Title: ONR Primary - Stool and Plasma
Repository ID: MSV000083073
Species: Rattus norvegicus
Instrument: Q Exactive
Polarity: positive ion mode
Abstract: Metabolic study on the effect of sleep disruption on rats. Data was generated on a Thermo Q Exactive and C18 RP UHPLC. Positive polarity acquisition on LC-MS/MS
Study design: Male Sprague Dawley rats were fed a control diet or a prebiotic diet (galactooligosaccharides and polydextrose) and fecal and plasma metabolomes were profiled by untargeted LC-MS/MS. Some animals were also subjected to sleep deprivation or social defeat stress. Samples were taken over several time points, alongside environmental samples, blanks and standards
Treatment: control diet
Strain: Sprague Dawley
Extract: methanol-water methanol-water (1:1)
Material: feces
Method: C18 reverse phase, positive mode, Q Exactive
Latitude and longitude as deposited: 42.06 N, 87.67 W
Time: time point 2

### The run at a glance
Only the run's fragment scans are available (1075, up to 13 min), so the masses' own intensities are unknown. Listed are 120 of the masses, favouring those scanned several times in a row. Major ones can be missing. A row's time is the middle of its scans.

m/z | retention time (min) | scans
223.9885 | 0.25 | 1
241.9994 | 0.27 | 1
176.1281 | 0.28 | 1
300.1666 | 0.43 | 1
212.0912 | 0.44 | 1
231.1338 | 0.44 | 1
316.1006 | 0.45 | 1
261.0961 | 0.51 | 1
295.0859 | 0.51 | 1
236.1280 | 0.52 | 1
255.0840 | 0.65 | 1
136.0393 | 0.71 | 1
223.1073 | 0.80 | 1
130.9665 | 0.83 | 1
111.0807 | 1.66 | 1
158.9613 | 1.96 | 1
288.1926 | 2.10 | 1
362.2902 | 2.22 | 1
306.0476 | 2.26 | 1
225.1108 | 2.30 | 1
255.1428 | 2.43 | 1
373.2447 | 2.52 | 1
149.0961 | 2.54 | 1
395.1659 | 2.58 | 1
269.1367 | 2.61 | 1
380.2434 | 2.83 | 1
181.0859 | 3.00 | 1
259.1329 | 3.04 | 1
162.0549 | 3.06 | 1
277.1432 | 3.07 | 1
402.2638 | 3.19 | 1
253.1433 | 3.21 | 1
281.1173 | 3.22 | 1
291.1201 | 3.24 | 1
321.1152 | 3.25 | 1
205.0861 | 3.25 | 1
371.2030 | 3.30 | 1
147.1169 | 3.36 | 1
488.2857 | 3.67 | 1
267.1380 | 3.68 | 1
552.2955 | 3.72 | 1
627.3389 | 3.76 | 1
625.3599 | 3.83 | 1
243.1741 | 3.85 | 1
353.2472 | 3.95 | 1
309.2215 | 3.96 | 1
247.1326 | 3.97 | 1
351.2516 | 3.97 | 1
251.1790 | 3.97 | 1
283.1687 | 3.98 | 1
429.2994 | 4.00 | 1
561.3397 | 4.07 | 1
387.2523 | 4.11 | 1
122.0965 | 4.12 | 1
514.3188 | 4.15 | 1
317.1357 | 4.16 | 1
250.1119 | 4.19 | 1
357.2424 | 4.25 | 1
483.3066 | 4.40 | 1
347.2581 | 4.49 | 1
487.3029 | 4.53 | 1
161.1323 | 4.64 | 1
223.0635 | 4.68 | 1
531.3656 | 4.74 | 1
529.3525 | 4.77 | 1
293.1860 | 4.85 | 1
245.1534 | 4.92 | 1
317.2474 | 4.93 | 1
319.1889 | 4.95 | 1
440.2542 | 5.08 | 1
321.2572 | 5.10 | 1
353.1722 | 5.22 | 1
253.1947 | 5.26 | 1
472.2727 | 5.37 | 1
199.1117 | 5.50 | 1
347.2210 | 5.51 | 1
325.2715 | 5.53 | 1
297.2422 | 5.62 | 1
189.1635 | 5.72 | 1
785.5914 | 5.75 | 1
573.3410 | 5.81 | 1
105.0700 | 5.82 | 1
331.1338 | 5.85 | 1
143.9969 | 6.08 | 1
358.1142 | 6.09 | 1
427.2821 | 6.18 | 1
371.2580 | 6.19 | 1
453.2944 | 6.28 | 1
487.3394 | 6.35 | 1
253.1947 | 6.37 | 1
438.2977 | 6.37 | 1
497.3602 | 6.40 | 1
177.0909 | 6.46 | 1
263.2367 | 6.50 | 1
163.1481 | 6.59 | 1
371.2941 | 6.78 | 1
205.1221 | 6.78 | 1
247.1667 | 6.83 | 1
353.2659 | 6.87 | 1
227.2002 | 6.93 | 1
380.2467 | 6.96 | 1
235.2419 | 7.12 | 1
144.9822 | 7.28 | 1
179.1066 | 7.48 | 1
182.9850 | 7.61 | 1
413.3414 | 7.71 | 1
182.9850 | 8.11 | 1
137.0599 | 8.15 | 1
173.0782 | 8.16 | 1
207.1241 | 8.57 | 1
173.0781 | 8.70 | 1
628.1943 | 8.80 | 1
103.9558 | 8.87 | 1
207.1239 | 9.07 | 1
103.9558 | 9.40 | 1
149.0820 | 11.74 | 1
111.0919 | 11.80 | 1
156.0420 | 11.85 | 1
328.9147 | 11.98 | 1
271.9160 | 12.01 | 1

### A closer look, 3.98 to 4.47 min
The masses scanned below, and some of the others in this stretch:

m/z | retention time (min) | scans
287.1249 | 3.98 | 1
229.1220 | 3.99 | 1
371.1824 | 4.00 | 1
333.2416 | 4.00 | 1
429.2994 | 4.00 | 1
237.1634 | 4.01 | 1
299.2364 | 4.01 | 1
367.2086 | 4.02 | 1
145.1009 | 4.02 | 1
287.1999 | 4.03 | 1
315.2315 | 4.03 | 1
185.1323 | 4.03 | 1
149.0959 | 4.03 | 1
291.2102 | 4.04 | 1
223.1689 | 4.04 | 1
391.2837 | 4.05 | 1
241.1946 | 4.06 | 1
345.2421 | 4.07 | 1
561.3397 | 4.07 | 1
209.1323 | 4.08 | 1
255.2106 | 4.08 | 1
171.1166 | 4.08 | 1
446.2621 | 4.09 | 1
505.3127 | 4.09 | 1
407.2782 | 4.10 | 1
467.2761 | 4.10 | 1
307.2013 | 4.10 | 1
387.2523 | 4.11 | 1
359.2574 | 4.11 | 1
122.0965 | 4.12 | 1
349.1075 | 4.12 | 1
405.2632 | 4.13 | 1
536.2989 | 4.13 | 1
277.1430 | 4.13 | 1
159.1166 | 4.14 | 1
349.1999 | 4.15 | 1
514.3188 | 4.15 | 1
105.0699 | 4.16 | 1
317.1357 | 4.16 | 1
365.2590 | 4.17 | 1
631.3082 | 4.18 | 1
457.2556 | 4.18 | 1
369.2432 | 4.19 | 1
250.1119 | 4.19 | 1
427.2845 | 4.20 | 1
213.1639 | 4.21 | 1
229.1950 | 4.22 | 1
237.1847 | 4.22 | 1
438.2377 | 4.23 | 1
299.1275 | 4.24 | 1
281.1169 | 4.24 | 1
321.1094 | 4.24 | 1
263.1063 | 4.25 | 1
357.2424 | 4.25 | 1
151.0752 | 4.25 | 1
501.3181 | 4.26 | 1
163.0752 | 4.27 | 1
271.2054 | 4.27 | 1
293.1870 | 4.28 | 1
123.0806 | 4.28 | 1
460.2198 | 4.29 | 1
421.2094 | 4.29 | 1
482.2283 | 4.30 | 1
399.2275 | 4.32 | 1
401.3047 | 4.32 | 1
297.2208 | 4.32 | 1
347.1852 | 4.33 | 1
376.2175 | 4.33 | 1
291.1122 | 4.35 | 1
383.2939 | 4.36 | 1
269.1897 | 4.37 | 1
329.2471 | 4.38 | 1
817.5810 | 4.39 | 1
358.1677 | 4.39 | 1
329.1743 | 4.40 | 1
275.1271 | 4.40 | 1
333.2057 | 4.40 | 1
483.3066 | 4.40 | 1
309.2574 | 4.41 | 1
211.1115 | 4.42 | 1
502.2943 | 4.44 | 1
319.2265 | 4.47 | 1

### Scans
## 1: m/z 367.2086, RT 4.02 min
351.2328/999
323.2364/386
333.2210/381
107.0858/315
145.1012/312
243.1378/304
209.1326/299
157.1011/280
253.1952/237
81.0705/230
Best ion formula, uncertain: C18H32NaO6+. A better scan would help confirm this. (p = 0.70)

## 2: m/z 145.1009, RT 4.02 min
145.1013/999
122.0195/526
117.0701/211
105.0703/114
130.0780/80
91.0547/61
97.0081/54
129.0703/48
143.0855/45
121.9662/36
Neutral losses: C2H4 to 117.0701. The ion is C11H13+.

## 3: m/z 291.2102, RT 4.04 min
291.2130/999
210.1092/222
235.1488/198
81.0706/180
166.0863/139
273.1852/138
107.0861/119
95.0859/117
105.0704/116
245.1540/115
Neutral losses: C4H8 to 235.1488. Best ion formula, uncertain: C22H27+. Another ion of the same compound would help confirm this. (p = 0.83)

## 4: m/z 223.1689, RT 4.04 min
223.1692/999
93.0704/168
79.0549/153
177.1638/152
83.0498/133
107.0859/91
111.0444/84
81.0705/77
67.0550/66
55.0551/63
Neutral losses: CH2O2 to 177.1638. Likely formula C14H22O2 ([M+H]+, ion C14H23O2+). (p = 0.72)

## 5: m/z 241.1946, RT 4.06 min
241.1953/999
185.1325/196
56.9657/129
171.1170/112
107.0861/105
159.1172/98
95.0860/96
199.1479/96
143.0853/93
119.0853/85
Neutral losses: C3H6 to 199.1479, C4H8 to 185.1325. Likely formula C18H28O2 ([M+H-2H2O]+, ion C18H25+). (p = 0.70).
Candidates, with the chance of each: 19 norandrosterone, CC12CCC3C4CCC(O)CC4CCC3C1CCC2=O as [M+H-2H2O]+: 0.22; CC1=C2CCC3C4=C(CCC3C2CC1)CC(O)CC4 as [M+H-H2O]+: 0.09; other: 0.69

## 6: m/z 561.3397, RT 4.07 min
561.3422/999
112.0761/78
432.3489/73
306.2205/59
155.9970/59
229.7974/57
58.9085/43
Best ion formula, uncertain: C30H50NaO8+. A better scan would help confirm this.

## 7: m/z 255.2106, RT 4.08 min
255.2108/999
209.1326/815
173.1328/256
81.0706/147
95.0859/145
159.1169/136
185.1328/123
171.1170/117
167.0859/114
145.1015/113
Fragments: 173.1328 C13H17+, 95.0859 C7H11+, 81.0706 C6H9+. The ion is C19H27+. (p = 0.96).
Candidates, with the chance of each: androst-5-en-3beta,17beta-diol, CC12CCC(O)CC1=CCC1C2CCC2(C)C(O)CCC12 as [M+H-2H2O]+: 0.06; CC12C=CCC1C1C(O)CC3CC(O)CCC3(C)C1CC2 as [M+H-2H2O]+: 0.04; CC12C=CCC1C1=CC=C3CCCCC3(C)C1CC2 as [M+H]+: 0.04; other: 0.86

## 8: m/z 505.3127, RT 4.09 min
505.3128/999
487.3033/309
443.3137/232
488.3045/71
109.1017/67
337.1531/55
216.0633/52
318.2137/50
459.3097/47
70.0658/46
Neutral losses: H2O to 487.3033, CH2O2 to 459.3097. Fragments with one fitting formula: 109.1017 C8H13+.

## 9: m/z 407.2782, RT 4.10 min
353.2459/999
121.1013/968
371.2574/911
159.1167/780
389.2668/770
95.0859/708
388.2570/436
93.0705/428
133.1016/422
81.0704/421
Neutral losses: 2 H2O to 371.2574. The ion is C24H39O5+. (p = 0.90). Class: Steroids and steroid derivatives.
Candidates for C24H38O5 [M+H]+, with the chance of each: 7-Ketodeoxycholic acid, CC(CCC(=O)O)C1CCC2C3C(=O)CC4CC(O)CCC4(C)C3CC(O)C12C: 0.07; 3-alpha-7-beta-12-keto, CC(CCC(=O)O)C1CCC2C3C(O)CC4CC(O)CCC4(C)C3CC(=O)C12C: 0.04; other: 0.89

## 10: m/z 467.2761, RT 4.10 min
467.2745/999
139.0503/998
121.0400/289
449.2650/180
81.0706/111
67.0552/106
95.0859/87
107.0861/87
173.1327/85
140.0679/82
Best ion formula, uncertain: C24H39N2O7+. A better scan would help confirm this. (p = 0.73)

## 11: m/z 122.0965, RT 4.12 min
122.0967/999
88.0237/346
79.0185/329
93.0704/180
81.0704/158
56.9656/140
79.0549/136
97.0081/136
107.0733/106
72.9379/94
The ion is C8H12N+.

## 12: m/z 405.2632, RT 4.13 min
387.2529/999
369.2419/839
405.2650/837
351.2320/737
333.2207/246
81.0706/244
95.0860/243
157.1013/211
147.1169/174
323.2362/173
Neutral losses: H2O to 387.2529, 3 H2O to 351.2320. Likely formula C24H36O5 ([M+H]+, ion C24H37O5+). (p = 0.83). Class: Steroids and steroid derivatives.
Candidates for C24H36O5 [M+H]+, with the chance of each: 12alpha-hydroxy-3,7-diketocholanic acid, CC(CCC(=O)O)C1CCC2C3C(=O)CC4CC(=O)CCC4(C)C3CC(O)C12C: 0.15; 3alpha,12alpha-Dihydroxy-6-oxo-5beta-chol-7-en-24-oic Acid, CC(CCC(=O)O)C1CCC2C3=CC(=O)C4CC(O)CCC4(C)C3CC(O)C21C: 0.09; 6,7-diketolithocholic acid, CC(CCC(=O)O)C1CCC2C3C(=O)C(=O)C4CC(O)CCC4(C)C3CCC12C: 0.04; 3alpha-Hydroxy-1,7-dioxo-5beta-cholan-24-oic Acid, CC(CCC(=O)O)C1CCC2C3C(=O)CC4CC(O)CC(=O)C4(C)C3CCC12C: 0.04; 2beta,3beta-Dihydroxy-6-oxo-5alpha-chol-7-en-24-oic acid, CC(CCC(=O)O)C1CCC2C3=CC(=O)C4CC(O)C(O)CC4(C)C3CCC21C: 0.03; other: 0.65

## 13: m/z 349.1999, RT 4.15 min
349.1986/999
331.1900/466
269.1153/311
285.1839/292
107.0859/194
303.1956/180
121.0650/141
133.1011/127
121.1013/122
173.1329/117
Neutral losses: H2O to 331.1900, CH2O2 to 303.1956, CH2O2 + H2O to 285.1839. Fragments with one fitting formula: 173.1329 C13H17+, 133.1011 C10H13+, 121.1013 C9H13+, 121.0650 C8H9O+, 107.0859 C8H11+.

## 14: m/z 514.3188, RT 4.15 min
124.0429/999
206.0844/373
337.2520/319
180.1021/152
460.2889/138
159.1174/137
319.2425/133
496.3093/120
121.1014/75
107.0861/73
Neutral losses: H2O to 496.3093, 3 H2O to 460.2889. Peaks explained: 206.0844 C8H16NO3S+, 124.0429 C3H10NO2S+. Tentatively CC(CCC(=O)NCCS(C)(=O)=O)C1CCC2C3C(O)CC4CC(O)CCC4(C)C3CC(O)C12C or a related isomer (C27H47NO6S, [M+H]+). (p = 0.51). Class: Steroids and steroid derivatives.
Candidates for C27H47NO6S [M+H]+, with the chance of each: CC(CCC(=O)NCCS(C)(=O)=O)C1CCC2C3C(O)CC4CC(O)CCC4(C)C3CC(O)C12C: 0.25; CC(CCC(=O)NCCS(C)(=O)=O)C1CCC2C3C(O)C(O)C4CC(O)CCC4(C)C3CCC12C (in silico): 0.06; other: 0.69

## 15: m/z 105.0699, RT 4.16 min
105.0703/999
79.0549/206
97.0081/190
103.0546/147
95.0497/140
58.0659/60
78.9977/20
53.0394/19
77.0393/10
The ion is C8H9+.

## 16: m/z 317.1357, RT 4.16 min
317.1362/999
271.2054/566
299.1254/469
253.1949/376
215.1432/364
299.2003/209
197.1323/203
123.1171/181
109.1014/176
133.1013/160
Neutral losses: H2O to 299.1254. Peaks explained: 299.1254 C16H20NaO4+, 215.1432 C15H19O+, 197.1323 C15H17+, 133.1013 C10H13+, 123.1171 C9H15+, 109.1014 C8H13+. Likely formula C16H22O5 ([M+Na]+, ion C16H22NaO5+). (p = 0.78)

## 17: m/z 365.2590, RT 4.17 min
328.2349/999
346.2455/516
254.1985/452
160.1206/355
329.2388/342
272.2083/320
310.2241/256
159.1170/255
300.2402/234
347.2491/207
Fragments with one fitting formula: 159.1170 C12H15+.

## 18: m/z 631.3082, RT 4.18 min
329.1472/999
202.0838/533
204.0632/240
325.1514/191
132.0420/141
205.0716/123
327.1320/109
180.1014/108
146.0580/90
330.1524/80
Assigned ions: 204.0632 C9H11NNaO3+, 202.0838 C10H13NNaO2+. Best ion formula, uncertain: C33H44N4NaO7+. (p = 0.51).
Candidates for C33H44N4O7 [M+Na]+, with the chance of each: CCC1=C(C)C(Cc2[nH]c(Cc3[nH]c(CC4NC(=O)C(C)=C4CCO)c(C)c3CCC(=O)O)c(CCC(=O)O)c2C)NC1=O: 0.25; other: 0.75

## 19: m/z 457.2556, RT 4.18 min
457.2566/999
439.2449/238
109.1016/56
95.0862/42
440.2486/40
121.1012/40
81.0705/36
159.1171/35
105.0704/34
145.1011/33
Best ion formula, uncertain: C25H38NaO6+. (p = 0.80)

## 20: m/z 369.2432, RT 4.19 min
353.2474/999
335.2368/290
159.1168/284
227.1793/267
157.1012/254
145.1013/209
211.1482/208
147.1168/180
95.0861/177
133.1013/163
Comes out with scan 12, and together they fit one molecule, C24H36O5, as [M+H]+ there and [M+H-2H2O]+ here. So this ion is probably C24H33O3+.

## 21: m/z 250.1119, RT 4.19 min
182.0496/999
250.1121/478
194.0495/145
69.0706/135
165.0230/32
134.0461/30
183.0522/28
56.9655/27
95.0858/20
Neutral losses: C4H8 to 194.0495, C5H8 to 182.0496. Tentatively N-(3-methylbut-2-enyl)-2-methylsulfanyl-7H-purin-6-amine, CSc1nc(NCC=C(C)C)c2[nH]cnc2n1 (C11H15N5S, [M+H]+). (p = 0.62).
Candidates for C11H15N5S [M+H]+, with the chance of each: N-(3-methylbut-2-enyl)-2-methylsulfanyl-7H-purin-6-amine, CSc1nc(NCC=C(C)C)c2[nH]cnc2n1: 0.62; other: 0.38

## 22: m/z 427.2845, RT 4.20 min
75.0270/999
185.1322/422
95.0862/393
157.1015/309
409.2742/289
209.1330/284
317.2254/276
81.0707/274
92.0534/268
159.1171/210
Neutral losses: H2O to 409.2742. Fragments with one fitting formula: 159.1171 C12H15+, 157.1015 C12H13+, 95.0862 C7H11+.

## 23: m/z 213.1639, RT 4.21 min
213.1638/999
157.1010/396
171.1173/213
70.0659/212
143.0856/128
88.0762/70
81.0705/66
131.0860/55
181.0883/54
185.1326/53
Neutral losses: C2H4 to 185.1326, C3H6 to 171.1173, C4H8 to 157.1010. Fragments with one fitting formula: 171.1173 C13H15+, 157.1010 C12H13+, 143.0856 C11H11+, 131.0860 C10H11+, 81.0705 C6H9+.

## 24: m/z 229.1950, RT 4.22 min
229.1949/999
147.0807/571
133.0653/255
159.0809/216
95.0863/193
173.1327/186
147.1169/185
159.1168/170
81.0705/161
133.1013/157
Neutral losses: C4H8 to 173.1327. Fragments with one fitting formula: 173.1327 C13H17+, 159.1168 C12H15+, 147.1169 C11H15+, 133.1013 C10H13+, 81.0705 C6H9+.

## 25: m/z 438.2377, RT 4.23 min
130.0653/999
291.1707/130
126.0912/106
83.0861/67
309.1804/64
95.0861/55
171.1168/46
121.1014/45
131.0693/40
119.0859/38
Likely formula C25H31N3O4 ([M+H]+, ion C25H32N3O4+). (p = 0.73)

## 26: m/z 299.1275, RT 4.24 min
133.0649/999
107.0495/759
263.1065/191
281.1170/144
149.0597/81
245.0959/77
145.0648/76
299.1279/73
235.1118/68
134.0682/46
Neutral formula C18H18O4 ([M+H]+); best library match Enterolactone, SMILES c1ccc(CC2COC(=O)C2Cc2cccc(O)c2)cc1O. Belongs to Lignans, neolignans and related compounds > Furanoid lignans.

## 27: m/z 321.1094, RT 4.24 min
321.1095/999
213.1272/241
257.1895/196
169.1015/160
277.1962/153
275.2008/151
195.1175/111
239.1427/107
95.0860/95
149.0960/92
Elutes with scan 26, and together they fit one molecule, C18H18O4, as [M+H]+ there and [M+Na]+ here. Likely Enterolactone, O=C1OCC(Cc2cccc(O)c2)C1Cc1cccc(O)c1 (C18H18O4, [M+Na]+). Another ion of the same compound would help confirm this. (p = 0.70)

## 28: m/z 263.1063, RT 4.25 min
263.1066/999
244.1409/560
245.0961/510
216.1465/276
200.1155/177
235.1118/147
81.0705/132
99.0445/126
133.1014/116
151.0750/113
Neutral losses: H2O to 245.0961, CO to 235.1118. The ion is C18H15O2+. A better scan would help confirm this.

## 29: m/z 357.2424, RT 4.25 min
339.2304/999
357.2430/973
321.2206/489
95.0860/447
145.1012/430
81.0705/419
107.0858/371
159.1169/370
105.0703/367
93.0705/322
The ion is C23H33O3+. (p = 0.93).
Candidates for C23H36O5 [M+H-2H2O]+, with the chance of each: CC(CC(=O)O)C1CCC2C3C(=O)CC4CC(O)CCC4(C)C3CC(O)C12C: 0.05; CC12CCC(O)CC1CC(O)C1C2CC(=O)C2(C)C(CCCC(=O)O)CCC12: 0.05; CC(CCC(=O)O)C1CCC2C3C(O)CC4CC(O)CCC4(C)C3CC3OC312: 0.04; other: 0.86

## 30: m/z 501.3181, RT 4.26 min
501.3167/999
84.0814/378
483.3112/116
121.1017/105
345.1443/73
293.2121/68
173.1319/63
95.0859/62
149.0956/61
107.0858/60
Fragments with one fitting formula: 121.1017 C9H13+, 107.0858 C8H11+, 95.0859 C7H11+, 84.0814 C5H10N+.

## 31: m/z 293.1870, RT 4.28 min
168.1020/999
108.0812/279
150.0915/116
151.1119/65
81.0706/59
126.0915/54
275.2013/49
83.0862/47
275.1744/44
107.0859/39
Best ion formula, uncertain: C16H25N2O3+. A better scan would help confirm this. (p = 0.84)

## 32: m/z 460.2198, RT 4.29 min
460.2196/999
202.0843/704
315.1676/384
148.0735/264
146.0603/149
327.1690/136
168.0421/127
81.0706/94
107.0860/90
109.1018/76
Elutes with scan 25, and the two masses fit one molecule, C25H31N3O4, as [M+H]+ there and [M+Na]+ here. So this ion is probably C25H31N3NaO4+.

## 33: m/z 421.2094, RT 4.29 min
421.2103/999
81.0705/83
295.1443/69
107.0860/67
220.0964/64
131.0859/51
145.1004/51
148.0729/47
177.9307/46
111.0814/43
Likely formula C23H30N2O4 ([M+Na]+, ion C23H30N2NaO4+). Another ion of the same compound would help confirm this. (p = 0.79)

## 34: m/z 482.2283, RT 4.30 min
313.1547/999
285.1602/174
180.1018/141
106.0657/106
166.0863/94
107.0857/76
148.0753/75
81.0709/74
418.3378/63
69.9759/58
Best ion formula, uncertain: C26H32N3O6+. Another ion of the same compound would help confirm this. (p = 0.64)

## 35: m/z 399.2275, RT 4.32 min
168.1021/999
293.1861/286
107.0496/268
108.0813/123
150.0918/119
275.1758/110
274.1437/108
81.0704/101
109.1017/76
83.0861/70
Comes out with scan 33, and the two masses fit one molecule, C23H30N2O4, as [M+Na]+ there and [M+H]+ here. So this ion is probably C23H31N2O4+.

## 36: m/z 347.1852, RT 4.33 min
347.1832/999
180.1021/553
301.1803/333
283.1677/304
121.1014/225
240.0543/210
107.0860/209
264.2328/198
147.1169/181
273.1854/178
Neutral losses: CH2O2 to 301.1803, C2H2O3 to 273.1854. Fragments with one fitting formula: 147.1169 C11H15+, 121.1014 C9H13+, 107.0860 C8H11+.

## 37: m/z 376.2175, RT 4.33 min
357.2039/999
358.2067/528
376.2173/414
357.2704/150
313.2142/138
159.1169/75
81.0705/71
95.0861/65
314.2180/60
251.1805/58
Likely formula C20H32O5 ([M+Na]+, ion C20H32NaO5+). What was isolated is the M+1 isotope of that ion. (p = 0.74)

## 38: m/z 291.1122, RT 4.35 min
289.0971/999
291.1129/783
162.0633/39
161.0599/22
Ranked ion formulas (unconfirmed): C18H15N2O2+ 0.75; C10H19N4O4S+ 0.10. The first would be C18H14N2O2 as [M+H]+.

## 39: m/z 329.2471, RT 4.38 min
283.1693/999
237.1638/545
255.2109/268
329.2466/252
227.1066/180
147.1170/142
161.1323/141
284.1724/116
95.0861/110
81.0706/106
Best ion formula, uncertain: C22H33O2+. This spectrum alone may not be enough to confirm it. Much of the strong signal is not assigned to this ion.

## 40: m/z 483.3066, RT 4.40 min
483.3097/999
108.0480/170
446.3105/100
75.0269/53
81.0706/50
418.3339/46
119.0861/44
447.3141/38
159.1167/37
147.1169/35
Best ion formula, uncertain: C28H44NaO5+. Another ion of the same compound would help confirm this.

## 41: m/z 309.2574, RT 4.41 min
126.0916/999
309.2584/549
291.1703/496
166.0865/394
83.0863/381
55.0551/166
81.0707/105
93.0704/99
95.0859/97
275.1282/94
Best ion formula, uncertain: C23H33+. A better scan would help confirm this. Much of the strong signal is not assigned to this ion.

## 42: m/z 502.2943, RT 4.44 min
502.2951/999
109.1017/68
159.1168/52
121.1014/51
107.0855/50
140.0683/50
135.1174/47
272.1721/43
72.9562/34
Best ion formula, uncertain: C27H45NNaO4S+. Another ion of the same compound would help confirm this. (p = 0.73)

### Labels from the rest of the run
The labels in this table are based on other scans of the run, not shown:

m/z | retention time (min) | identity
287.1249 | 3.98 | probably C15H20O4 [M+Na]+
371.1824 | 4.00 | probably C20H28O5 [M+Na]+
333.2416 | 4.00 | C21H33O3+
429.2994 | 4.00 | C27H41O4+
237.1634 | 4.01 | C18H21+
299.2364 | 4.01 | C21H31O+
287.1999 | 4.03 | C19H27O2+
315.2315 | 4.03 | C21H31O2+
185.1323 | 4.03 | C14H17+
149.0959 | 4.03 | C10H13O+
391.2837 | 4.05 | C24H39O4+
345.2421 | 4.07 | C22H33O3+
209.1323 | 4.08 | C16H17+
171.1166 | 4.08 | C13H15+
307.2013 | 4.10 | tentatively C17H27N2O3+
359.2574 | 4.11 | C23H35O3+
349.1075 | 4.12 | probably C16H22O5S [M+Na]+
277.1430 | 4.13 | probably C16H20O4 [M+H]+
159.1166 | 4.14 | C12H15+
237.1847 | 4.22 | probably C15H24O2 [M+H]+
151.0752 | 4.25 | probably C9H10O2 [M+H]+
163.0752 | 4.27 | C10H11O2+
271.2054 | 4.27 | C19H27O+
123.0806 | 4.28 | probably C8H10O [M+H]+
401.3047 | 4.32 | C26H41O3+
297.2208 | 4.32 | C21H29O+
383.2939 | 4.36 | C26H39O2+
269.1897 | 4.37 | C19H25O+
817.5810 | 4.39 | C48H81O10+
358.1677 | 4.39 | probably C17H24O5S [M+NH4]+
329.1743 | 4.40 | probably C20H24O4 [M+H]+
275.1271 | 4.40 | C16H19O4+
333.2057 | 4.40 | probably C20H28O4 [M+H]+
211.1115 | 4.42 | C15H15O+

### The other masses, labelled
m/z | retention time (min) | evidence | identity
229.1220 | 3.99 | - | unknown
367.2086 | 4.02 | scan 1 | tentatively C18H32NaO6+
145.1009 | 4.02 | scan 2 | probably C11H13+
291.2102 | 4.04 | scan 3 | tentatively C22H27+
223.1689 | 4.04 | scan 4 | probably C14H22O2 [M+H]+
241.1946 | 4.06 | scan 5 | probably C18H28O2 [M+H-2H2O]+
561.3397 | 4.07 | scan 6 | tentatively C30H50NaO8+
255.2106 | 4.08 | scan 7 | C19H27+
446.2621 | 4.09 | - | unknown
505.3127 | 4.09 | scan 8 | unknown
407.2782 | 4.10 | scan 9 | C24H39O5+
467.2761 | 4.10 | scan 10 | tentatively C24H39N2O7+
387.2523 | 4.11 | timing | probably [M+H-H2O]+ of the molecule that gives 405.2632 (C24H36O5)
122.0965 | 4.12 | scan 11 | probably C8H12N+
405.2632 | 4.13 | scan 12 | probably C24H36O5 [M+H]+
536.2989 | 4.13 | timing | probably [M+Na]+ of the molecule that gives 514.3188 (C27H47NO6S)
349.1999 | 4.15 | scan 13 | unknown
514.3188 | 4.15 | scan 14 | tentatively CC(CCC(=O)NCCS(C)(=O)=O)C1CCC2C3C(O)CC4CC(O)CCC4(C)C3CC(O)C12C or an isomer, C27H47NO6S [M+H]+
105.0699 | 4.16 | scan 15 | probably C8H9+
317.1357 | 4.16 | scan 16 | probably C16H22O5 [M+Na]+
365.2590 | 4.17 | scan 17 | unknown
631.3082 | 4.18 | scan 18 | tentatively C33H44N4NaO7+
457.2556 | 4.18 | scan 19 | tentatively C25H38NaO6+
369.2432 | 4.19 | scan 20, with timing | probably [M+H-2H2O]+ of the molecule that gives 405.2632 (C24H36O5)
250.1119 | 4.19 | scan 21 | tentatively N-(3-methylbut-2-enyl)-2-methylsulfanyl-7H-purin-6-amine, C11H15N5S [M+H]+
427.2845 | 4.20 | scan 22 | unknown
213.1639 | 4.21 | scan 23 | unknown
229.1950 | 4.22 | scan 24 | unknown
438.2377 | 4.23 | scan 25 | probably C25H31N3O4 [M+H]+
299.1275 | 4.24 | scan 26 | putatively Enterolactone, C18H18O4 [M+H]+
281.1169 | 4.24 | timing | probably [M+H-H2O]+ of the molecule that gives 299.1275 (putatively Enterolactone)
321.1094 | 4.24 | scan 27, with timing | probably [M+Na]+ of the molecule that gives 299.1275 (putatively Enterolactone)
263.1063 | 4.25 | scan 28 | probably C18H15O2+
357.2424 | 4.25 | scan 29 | C23H33O3+
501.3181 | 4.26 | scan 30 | unknown
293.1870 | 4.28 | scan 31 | tentatively C16H25N2O3+
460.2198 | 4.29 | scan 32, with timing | probably [M+Na]+ of the molecule that gives 438.2377 (C25H31N3O4)
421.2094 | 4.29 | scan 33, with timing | probably [M+Na]+ of the molecule that gives 399.2275 (C23H30N2O4)
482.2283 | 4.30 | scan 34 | tentatively C26H32N3O6+
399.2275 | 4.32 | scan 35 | probably C23H30N2O4 [M+H]+
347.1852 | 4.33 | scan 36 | unknown
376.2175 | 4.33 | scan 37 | perhaps an isotope peak of C20H32NaO5+
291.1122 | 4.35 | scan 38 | unknown
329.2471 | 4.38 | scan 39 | tentatively C22H33O2+ (the spectrum may be mixed)
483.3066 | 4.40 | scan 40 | tentatively C28H44NaO5+
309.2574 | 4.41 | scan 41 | tentatively C23H33+ (the spectrum may be mixed)
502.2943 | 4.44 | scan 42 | tentatively C27H45NNaO4S+
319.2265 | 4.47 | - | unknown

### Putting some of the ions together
- At 4.13 min, 3 masses probably come from one molecule, C24H36O5: 405.2632 [M+H]+, 387.2523 [M+H-H2O]+ and 369.2432 [M+H-2H2O]+.
- At 4.15 min, 2 masses probably come from one molecule, tentatively CC(CCC(=O)NCCS(C)(=O)=O)C1CCC2C3C(O)CC4CC(O)CCC4(C)C3CC(O)C12C or an isomer (C27H47NO6S): 514.3188 [M+H]+ and 536.2989 [M+Na]+.
- At 4.23 min, 2 masses probably come from one molecule, C25H31N3O4: 438.2377 [M+H]+ and 460.2198 [M+Na]+.
- At 4.24 min, 3 masses probably come from one molecule, putatively Enterolactone (C18H18O4): 299.1275 [M+H]+, 321.1094 [M+Na]+ and 281.1169 [M+H-H2O]+.
- At 4.32 min, 2 masses probably come from one molecule, C23H30N2O4: 399.2275 [M+H]+ and 421.2094 [M+Na]+.